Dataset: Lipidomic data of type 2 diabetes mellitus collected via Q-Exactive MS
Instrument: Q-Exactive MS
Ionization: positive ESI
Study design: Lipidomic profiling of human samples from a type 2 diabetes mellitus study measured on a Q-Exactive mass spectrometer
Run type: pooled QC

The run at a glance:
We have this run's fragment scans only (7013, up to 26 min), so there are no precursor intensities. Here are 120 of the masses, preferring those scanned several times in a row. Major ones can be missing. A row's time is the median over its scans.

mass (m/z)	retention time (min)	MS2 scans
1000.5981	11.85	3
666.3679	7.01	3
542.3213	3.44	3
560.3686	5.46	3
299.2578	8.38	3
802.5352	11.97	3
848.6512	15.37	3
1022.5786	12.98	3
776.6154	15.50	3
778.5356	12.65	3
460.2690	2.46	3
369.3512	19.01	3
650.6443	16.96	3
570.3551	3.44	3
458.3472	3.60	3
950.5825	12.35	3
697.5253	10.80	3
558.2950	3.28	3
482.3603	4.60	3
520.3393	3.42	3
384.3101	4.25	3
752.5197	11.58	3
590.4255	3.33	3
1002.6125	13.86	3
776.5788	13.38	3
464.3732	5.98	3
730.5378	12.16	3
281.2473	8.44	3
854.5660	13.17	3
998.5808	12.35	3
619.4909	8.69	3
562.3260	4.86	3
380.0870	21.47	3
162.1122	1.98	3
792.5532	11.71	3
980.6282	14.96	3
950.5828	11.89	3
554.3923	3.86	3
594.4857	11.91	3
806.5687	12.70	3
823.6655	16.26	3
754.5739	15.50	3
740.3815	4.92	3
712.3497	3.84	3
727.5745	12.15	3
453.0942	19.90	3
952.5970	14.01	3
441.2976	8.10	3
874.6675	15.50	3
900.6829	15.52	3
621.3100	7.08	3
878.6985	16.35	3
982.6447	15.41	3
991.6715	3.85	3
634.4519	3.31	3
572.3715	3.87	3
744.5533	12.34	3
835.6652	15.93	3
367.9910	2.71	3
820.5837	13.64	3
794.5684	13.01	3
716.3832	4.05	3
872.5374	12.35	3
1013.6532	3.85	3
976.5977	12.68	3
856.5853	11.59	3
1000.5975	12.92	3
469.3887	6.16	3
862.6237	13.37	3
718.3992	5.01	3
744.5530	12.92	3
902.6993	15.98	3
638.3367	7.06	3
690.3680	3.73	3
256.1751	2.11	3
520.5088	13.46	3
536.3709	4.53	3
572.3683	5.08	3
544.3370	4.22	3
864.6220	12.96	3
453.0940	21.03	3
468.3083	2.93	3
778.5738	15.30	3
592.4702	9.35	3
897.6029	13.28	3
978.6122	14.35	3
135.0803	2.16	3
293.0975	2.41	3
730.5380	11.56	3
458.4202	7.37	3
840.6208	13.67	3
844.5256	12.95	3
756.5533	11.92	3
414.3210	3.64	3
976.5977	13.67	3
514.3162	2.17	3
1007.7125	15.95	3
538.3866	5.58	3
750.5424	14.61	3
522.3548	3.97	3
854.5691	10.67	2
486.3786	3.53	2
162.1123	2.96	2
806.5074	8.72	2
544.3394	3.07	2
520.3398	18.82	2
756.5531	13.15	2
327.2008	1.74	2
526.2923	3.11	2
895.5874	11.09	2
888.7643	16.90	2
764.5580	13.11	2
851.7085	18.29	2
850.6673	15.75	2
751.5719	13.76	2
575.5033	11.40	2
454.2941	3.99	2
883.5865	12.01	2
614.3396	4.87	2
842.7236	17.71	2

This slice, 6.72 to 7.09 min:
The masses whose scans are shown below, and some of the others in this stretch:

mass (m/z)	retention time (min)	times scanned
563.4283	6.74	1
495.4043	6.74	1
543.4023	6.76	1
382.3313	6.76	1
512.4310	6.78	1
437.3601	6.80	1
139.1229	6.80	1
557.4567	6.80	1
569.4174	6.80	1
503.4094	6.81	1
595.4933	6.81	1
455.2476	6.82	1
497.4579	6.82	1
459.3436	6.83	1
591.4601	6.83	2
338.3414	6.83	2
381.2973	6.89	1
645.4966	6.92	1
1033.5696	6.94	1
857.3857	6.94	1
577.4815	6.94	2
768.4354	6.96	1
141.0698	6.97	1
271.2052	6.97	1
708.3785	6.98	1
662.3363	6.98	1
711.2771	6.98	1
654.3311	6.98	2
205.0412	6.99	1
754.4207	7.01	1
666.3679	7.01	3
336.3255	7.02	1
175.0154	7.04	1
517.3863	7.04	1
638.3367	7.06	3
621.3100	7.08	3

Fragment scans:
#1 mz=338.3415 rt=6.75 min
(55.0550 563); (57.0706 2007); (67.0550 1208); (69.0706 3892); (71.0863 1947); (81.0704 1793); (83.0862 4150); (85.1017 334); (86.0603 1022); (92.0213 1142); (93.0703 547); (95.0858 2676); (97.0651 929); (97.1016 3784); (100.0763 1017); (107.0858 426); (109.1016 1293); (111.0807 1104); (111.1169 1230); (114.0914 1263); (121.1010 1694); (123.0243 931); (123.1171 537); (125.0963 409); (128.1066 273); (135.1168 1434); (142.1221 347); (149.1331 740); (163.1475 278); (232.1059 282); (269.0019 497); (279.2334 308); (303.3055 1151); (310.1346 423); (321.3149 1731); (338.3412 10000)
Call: A weak lead: FA 22:1 amide, C22H43NO, [M+H]+.
Annotated peaks: 338.3412 = C22H44NO+ precursor | 303.3055 = C22H39+ (H2O + NH3 lost) | 149.1331 = C11H17+ | 142.1221 = C8H16NO+ | 135.1168 = C10H15+ | 128.1066 = C7H14NO+ | 125.0963 = C8H13O+ | 123.1171 = C9H15+ | 121.1010 = C9H13+ | 114.0914 = C6H12NO+ | 111.1169 = C8H15+ | 111.0807 = C7H11O+ | 109.1016 = C8H13+ | 107.0858 = C8H11+ | 100.0763 = C5H10NO+ | 97.1016 = C7H13+ | 97.0651 = C6H9O+ | 95.0858 = C7H11+ | 93.0703 = C7H9+ | 86.0603 = C4H8NO+ | 85.1017 = C6H13+ | 83.0862 = C6H11+ | 81.0704 = C6H9+ | 71.0863 = C5H11+ | 69.0706 = C5H9+ | 67.0550 = C5H7+ | 57.0706 = C4H9+ | 55.0550 = C4H7+

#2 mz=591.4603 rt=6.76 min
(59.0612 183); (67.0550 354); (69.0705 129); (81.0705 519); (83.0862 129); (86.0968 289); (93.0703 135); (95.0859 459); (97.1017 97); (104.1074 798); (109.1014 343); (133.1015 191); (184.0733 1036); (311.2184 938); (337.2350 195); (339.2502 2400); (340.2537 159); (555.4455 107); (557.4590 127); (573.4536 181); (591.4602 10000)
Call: Fragments with one fitting formula: 133.1015 C10H13+, 109.1014 C8H13+, 104.1074 C5H14NO+, 95.0859 C7H11+, 93.0703 C7H9+, 86.0968 C5H12N+, 83.0862 C6H11+, 81.0705 C6H9+, 69.0705 C5H9+. No formula scored well. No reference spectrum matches.

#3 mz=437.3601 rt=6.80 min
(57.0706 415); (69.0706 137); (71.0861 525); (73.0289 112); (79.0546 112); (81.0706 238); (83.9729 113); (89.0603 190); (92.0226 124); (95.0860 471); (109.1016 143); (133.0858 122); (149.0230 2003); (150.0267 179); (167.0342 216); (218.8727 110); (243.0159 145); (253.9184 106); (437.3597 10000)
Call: Fragments with one fitting formula: 133.0858 C6H13O3+, 109.1016 C8H13+, 95.0860 C7H11+, 89.0603 C4H9O2+, 79.0546 C6H7+, 73.0289 C3H5O2+, 71.0861 C5H11+. No formula scored well. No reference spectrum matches.

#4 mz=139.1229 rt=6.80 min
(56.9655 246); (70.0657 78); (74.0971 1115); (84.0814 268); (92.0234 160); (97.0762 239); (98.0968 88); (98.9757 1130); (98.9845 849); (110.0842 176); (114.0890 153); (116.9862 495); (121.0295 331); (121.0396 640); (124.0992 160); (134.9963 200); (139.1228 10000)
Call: Best ion formula, uncertain: C8H15N2+. This spectrum alone may not be enough to confirm it.

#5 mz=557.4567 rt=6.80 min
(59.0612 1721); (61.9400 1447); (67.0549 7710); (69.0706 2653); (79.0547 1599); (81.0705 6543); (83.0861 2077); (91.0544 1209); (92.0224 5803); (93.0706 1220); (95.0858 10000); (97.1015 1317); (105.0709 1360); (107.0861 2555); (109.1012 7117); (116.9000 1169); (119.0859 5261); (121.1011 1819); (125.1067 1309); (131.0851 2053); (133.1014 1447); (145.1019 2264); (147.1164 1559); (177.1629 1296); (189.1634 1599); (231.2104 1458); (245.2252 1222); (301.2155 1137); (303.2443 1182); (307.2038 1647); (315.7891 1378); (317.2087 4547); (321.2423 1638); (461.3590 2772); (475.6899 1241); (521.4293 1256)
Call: Best ion formula, uncertain: C36H61O4+.
Annotated peaks: 321.2423 = C20H33O3+ | 231.2104 = C17H27+ | 189.1634 = C14H21+ | 147.1164 = C11H15+ | 145.1019 = C11H13+ | 133.1014 = C10H13+ | 131.0851 = C10H11+ | 121.1011 = C9H13+ | 119.0859 = C9H11+ | 109.1012 = C8H13+ | 107.0861 = C8H11+ | 105.0709 = C8H9+ | 97.1015 = C7H13+ | 95.0858 = C7H11+ | 93.0706 = C7H9+ | 91.0544 = C7H7+ | 83.0861 = C6H11+ | 81.0705 = C6H9+ | 79.0547 = C6H7+ | 69.0706 = C5H9+ | 67.0549 = C5H7+

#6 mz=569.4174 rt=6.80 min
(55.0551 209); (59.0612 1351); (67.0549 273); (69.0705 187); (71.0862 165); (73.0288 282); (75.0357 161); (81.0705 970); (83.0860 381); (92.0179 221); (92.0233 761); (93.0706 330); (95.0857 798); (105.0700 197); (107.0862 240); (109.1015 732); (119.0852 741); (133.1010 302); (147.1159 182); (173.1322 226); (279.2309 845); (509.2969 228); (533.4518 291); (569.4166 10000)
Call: Fragments with one fitting formula: 109.1015 C8H13+, 107.0862 C8H11+, 105.0700 C8H9+, 95.0857 C7H11+, 93.0706 C7H9+, 83.0860 C6H11+, 81.0705 C6H9+, 73.0288 C3H5O2+, 69.0705 C5H9+, 67.0549 C5H7+. No formula scored well. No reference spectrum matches.

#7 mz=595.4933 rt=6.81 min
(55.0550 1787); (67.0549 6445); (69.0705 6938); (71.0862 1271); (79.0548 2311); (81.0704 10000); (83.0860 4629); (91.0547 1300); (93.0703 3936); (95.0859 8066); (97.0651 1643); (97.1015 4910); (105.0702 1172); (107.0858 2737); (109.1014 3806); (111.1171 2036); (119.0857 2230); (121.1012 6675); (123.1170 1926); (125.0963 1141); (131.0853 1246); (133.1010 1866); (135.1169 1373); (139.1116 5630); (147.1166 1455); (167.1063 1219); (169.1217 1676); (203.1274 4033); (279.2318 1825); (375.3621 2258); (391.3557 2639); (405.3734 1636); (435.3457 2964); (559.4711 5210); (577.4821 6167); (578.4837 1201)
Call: Ion C36H67O6+, likely [M+H]+ of C36H66O6; structure open.
Annotated peaks: 405.3734 = C27H49O2+ | 375.3621 = C26H47O+ | 279.2318 = C18H31O2+ | 203.1274 = C10H19O4+ | 167.1063 = C10H15O2+ | 147.1166 = C11H15+ | 139.1116 = C9H15O+ | 135.1169 = C10H15+ | 133.1010 = C10H13+ | 131.0853 = C10H11+ | 125.0963 = C8H13O+ | 123.1170 = C9H15+ | 121.1012 = C9H13+ | 119.0857 = C9H11+ | 111.1171 = C8H15+ | 109.1014 = C8H13+ | 107.0858 = C8H11+ | 105.0702 = C8H9+ | 97.1015 = C7H13+ | 97.0651 = C6H9O+ | 95.0859 = C7H11+ | 93.0703 = C7H9+ | 91.0547 = C7H7+ | 83.0860 = C6H11+ | 81.0704 = C6H9+ | 79.0548 = C6H7+ | 71.0862 = C5H11+ | 69.0705 = C5H9+ | 67.0549 = C5H7+ | 55.0550 = C4H7+

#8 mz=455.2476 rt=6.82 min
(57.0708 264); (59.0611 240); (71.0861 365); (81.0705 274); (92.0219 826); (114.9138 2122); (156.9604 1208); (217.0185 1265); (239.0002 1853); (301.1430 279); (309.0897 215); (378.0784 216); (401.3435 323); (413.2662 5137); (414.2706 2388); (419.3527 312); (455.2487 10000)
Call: Fragments with one fitting formula: 81.0705 C6H9+, 71.0861 C5H11+. No formula scored well. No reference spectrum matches.

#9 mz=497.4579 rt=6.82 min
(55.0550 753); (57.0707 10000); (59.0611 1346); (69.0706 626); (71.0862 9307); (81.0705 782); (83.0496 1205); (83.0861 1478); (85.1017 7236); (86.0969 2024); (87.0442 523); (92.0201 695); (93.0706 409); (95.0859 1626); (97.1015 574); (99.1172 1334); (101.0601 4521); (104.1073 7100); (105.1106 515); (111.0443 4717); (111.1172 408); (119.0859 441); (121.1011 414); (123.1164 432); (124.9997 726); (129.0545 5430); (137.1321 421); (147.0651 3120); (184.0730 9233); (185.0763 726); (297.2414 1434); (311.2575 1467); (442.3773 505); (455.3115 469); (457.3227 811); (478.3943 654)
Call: Fragments with one fitting formula: 129.0545 C6H9O3+, 111.0443 C6H7O2+, 104.1073 C5H14NO+, 101.0601 C5H9O2+, 99.1172 C7H15+, 97.1015 C7H13+, 95.0859 C7H11+, 87.0442 C4H7O2+, 86.0969 C5H12N+, 85.1017 C6H13+, 83.0861 C6H11+, 83.0496 C5H7O+, 81.0705 C6H9+, 71.0862 C5H11+, 69.0706 C5H9+. No formula scored well. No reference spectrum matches.

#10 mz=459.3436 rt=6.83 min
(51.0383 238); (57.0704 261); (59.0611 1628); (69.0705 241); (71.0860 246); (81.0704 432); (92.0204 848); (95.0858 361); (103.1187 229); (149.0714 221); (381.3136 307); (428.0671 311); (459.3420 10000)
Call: Fragments with one fitting formula: 95.0858 C7H11+, 81.0704 C6H9+, 71.0860 C5H11+, 69.0705 C5H9+, 57.0704 C4H9+. No formula scored well. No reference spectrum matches.

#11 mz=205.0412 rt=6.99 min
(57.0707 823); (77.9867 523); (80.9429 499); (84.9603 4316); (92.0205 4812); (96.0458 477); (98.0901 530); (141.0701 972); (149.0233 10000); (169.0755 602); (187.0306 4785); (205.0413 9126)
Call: Losses from the precursor: H2O to 187.0306. Fragments with one fitting formula: 141.0701 C11H9+. No formula scored well. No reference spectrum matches.

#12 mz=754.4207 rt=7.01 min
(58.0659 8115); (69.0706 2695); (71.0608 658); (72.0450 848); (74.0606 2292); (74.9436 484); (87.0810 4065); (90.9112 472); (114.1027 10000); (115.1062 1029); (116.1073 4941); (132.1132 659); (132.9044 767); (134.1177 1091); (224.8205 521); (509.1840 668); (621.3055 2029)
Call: Fragments with one fitting formula: 134.1177 C6H16NO2+, 132.1132 C5H14N3O+, 116.1073 C6H14NO+, 114.1027 C5H12N3+, 87.0810 C5H11O+, 74.0606 C3H8NO+, 72.0450 C3H6NO+, 71.0608 C3H7N2+. No formula scored well. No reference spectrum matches.

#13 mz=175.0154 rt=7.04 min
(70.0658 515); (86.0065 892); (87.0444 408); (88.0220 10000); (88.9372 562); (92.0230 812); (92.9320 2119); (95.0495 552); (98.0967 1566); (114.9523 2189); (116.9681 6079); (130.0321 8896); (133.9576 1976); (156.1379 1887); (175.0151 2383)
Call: Fragments with one fitting formula: 95.0495 C6H7O+. No formula scored well. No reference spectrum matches.

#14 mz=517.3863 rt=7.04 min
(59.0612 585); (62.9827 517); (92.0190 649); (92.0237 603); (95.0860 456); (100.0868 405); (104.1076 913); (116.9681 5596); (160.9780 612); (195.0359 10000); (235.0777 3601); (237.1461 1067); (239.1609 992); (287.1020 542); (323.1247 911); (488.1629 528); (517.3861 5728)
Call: Best ion formula, uncertain: C30H54NaO5+. Another ion of the same compound would help confirm this. Some main peaks are unassigned, so the spectrum may be mixed.

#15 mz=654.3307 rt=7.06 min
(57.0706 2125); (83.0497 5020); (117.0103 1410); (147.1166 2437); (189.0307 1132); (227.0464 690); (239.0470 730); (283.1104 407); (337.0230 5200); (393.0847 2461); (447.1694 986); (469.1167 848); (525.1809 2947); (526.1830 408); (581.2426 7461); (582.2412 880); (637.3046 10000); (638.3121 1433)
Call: Best ion formula, uncertain: C33H54NO8P2+.
Candidates for C33H50O8P2 [M+NH4]+, with the chance of each: 0.49 CC(C)(C)c1ccc(OP2(=O)OCC3(CO2)COP(=O)(Oc2ccc(C(C)(C)C)cc2C(C)(C)C)OC3)c(C(C)(C)C)c1 | 0.51 not listed
Annotated peaks: 582.2412 = C28H42NO8P2+ (C5H12 lost) | 581.2426 = C29H43O8P2+ (C4H11N lost) | 525.1809 = C25H35O8P2+ | 447.1694 = C20H33O7P2+ | 283.1104 = C14H20O4P+ | 239.0470 = C11H12O4P+ | 227.0464 = C10H12O4P+ | 189.0307 = C7H10O4P+ | 147.1166 = C11H15+ | 83.0497 = C5H7O+ | 57.0706 = C4H9+

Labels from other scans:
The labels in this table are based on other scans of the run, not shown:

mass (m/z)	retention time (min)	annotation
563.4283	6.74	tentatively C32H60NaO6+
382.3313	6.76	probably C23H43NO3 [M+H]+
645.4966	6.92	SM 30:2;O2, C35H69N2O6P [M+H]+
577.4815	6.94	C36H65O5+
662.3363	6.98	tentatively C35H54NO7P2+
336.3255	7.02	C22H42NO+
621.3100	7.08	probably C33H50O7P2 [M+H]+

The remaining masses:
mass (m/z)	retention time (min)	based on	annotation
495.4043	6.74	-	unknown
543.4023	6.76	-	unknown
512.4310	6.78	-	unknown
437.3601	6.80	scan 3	unknown
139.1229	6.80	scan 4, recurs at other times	tentatively C8H15N2+ (perhaps background, or a peak's tail)
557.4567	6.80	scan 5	tentatively C36H61O4+
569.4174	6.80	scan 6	unknown
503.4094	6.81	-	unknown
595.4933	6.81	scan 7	probably C36H66O6 [M+H]+
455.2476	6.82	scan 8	unknown
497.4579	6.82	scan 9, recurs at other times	unknown (perhaps background, or a peak's tail)
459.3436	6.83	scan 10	unknown
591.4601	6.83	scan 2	unknown
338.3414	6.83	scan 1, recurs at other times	tentatively FA 22:1 amide, C22H43NO [M+H]+, usually a lab contaminant (perhaps background, or a peak's tail)
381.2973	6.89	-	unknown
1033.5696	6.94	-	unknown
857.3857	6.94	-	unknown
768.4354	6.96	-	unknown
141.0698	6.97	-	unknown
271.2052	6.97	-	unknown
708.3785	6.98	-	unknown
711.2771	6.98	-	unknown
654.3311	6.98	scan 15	tentatively C33H54NO8P2+
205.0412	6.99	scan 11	unknown
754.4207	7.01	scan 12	unknown
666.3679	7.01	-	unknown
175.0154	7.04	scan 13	unknown
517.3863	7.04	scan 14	tentatively C30H54NaO5+ (the spectrum may be mixed)
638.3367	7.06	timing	probably [M+NH4]+ of the molecule that gives 621.3100 (C33H50O7P2)

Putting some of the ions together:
- At 7.08 min, 2 masses probably come from one molecule, C33H50O7P2: 621.3100 [M+H]+ and 638.3367 [M+NH4]+.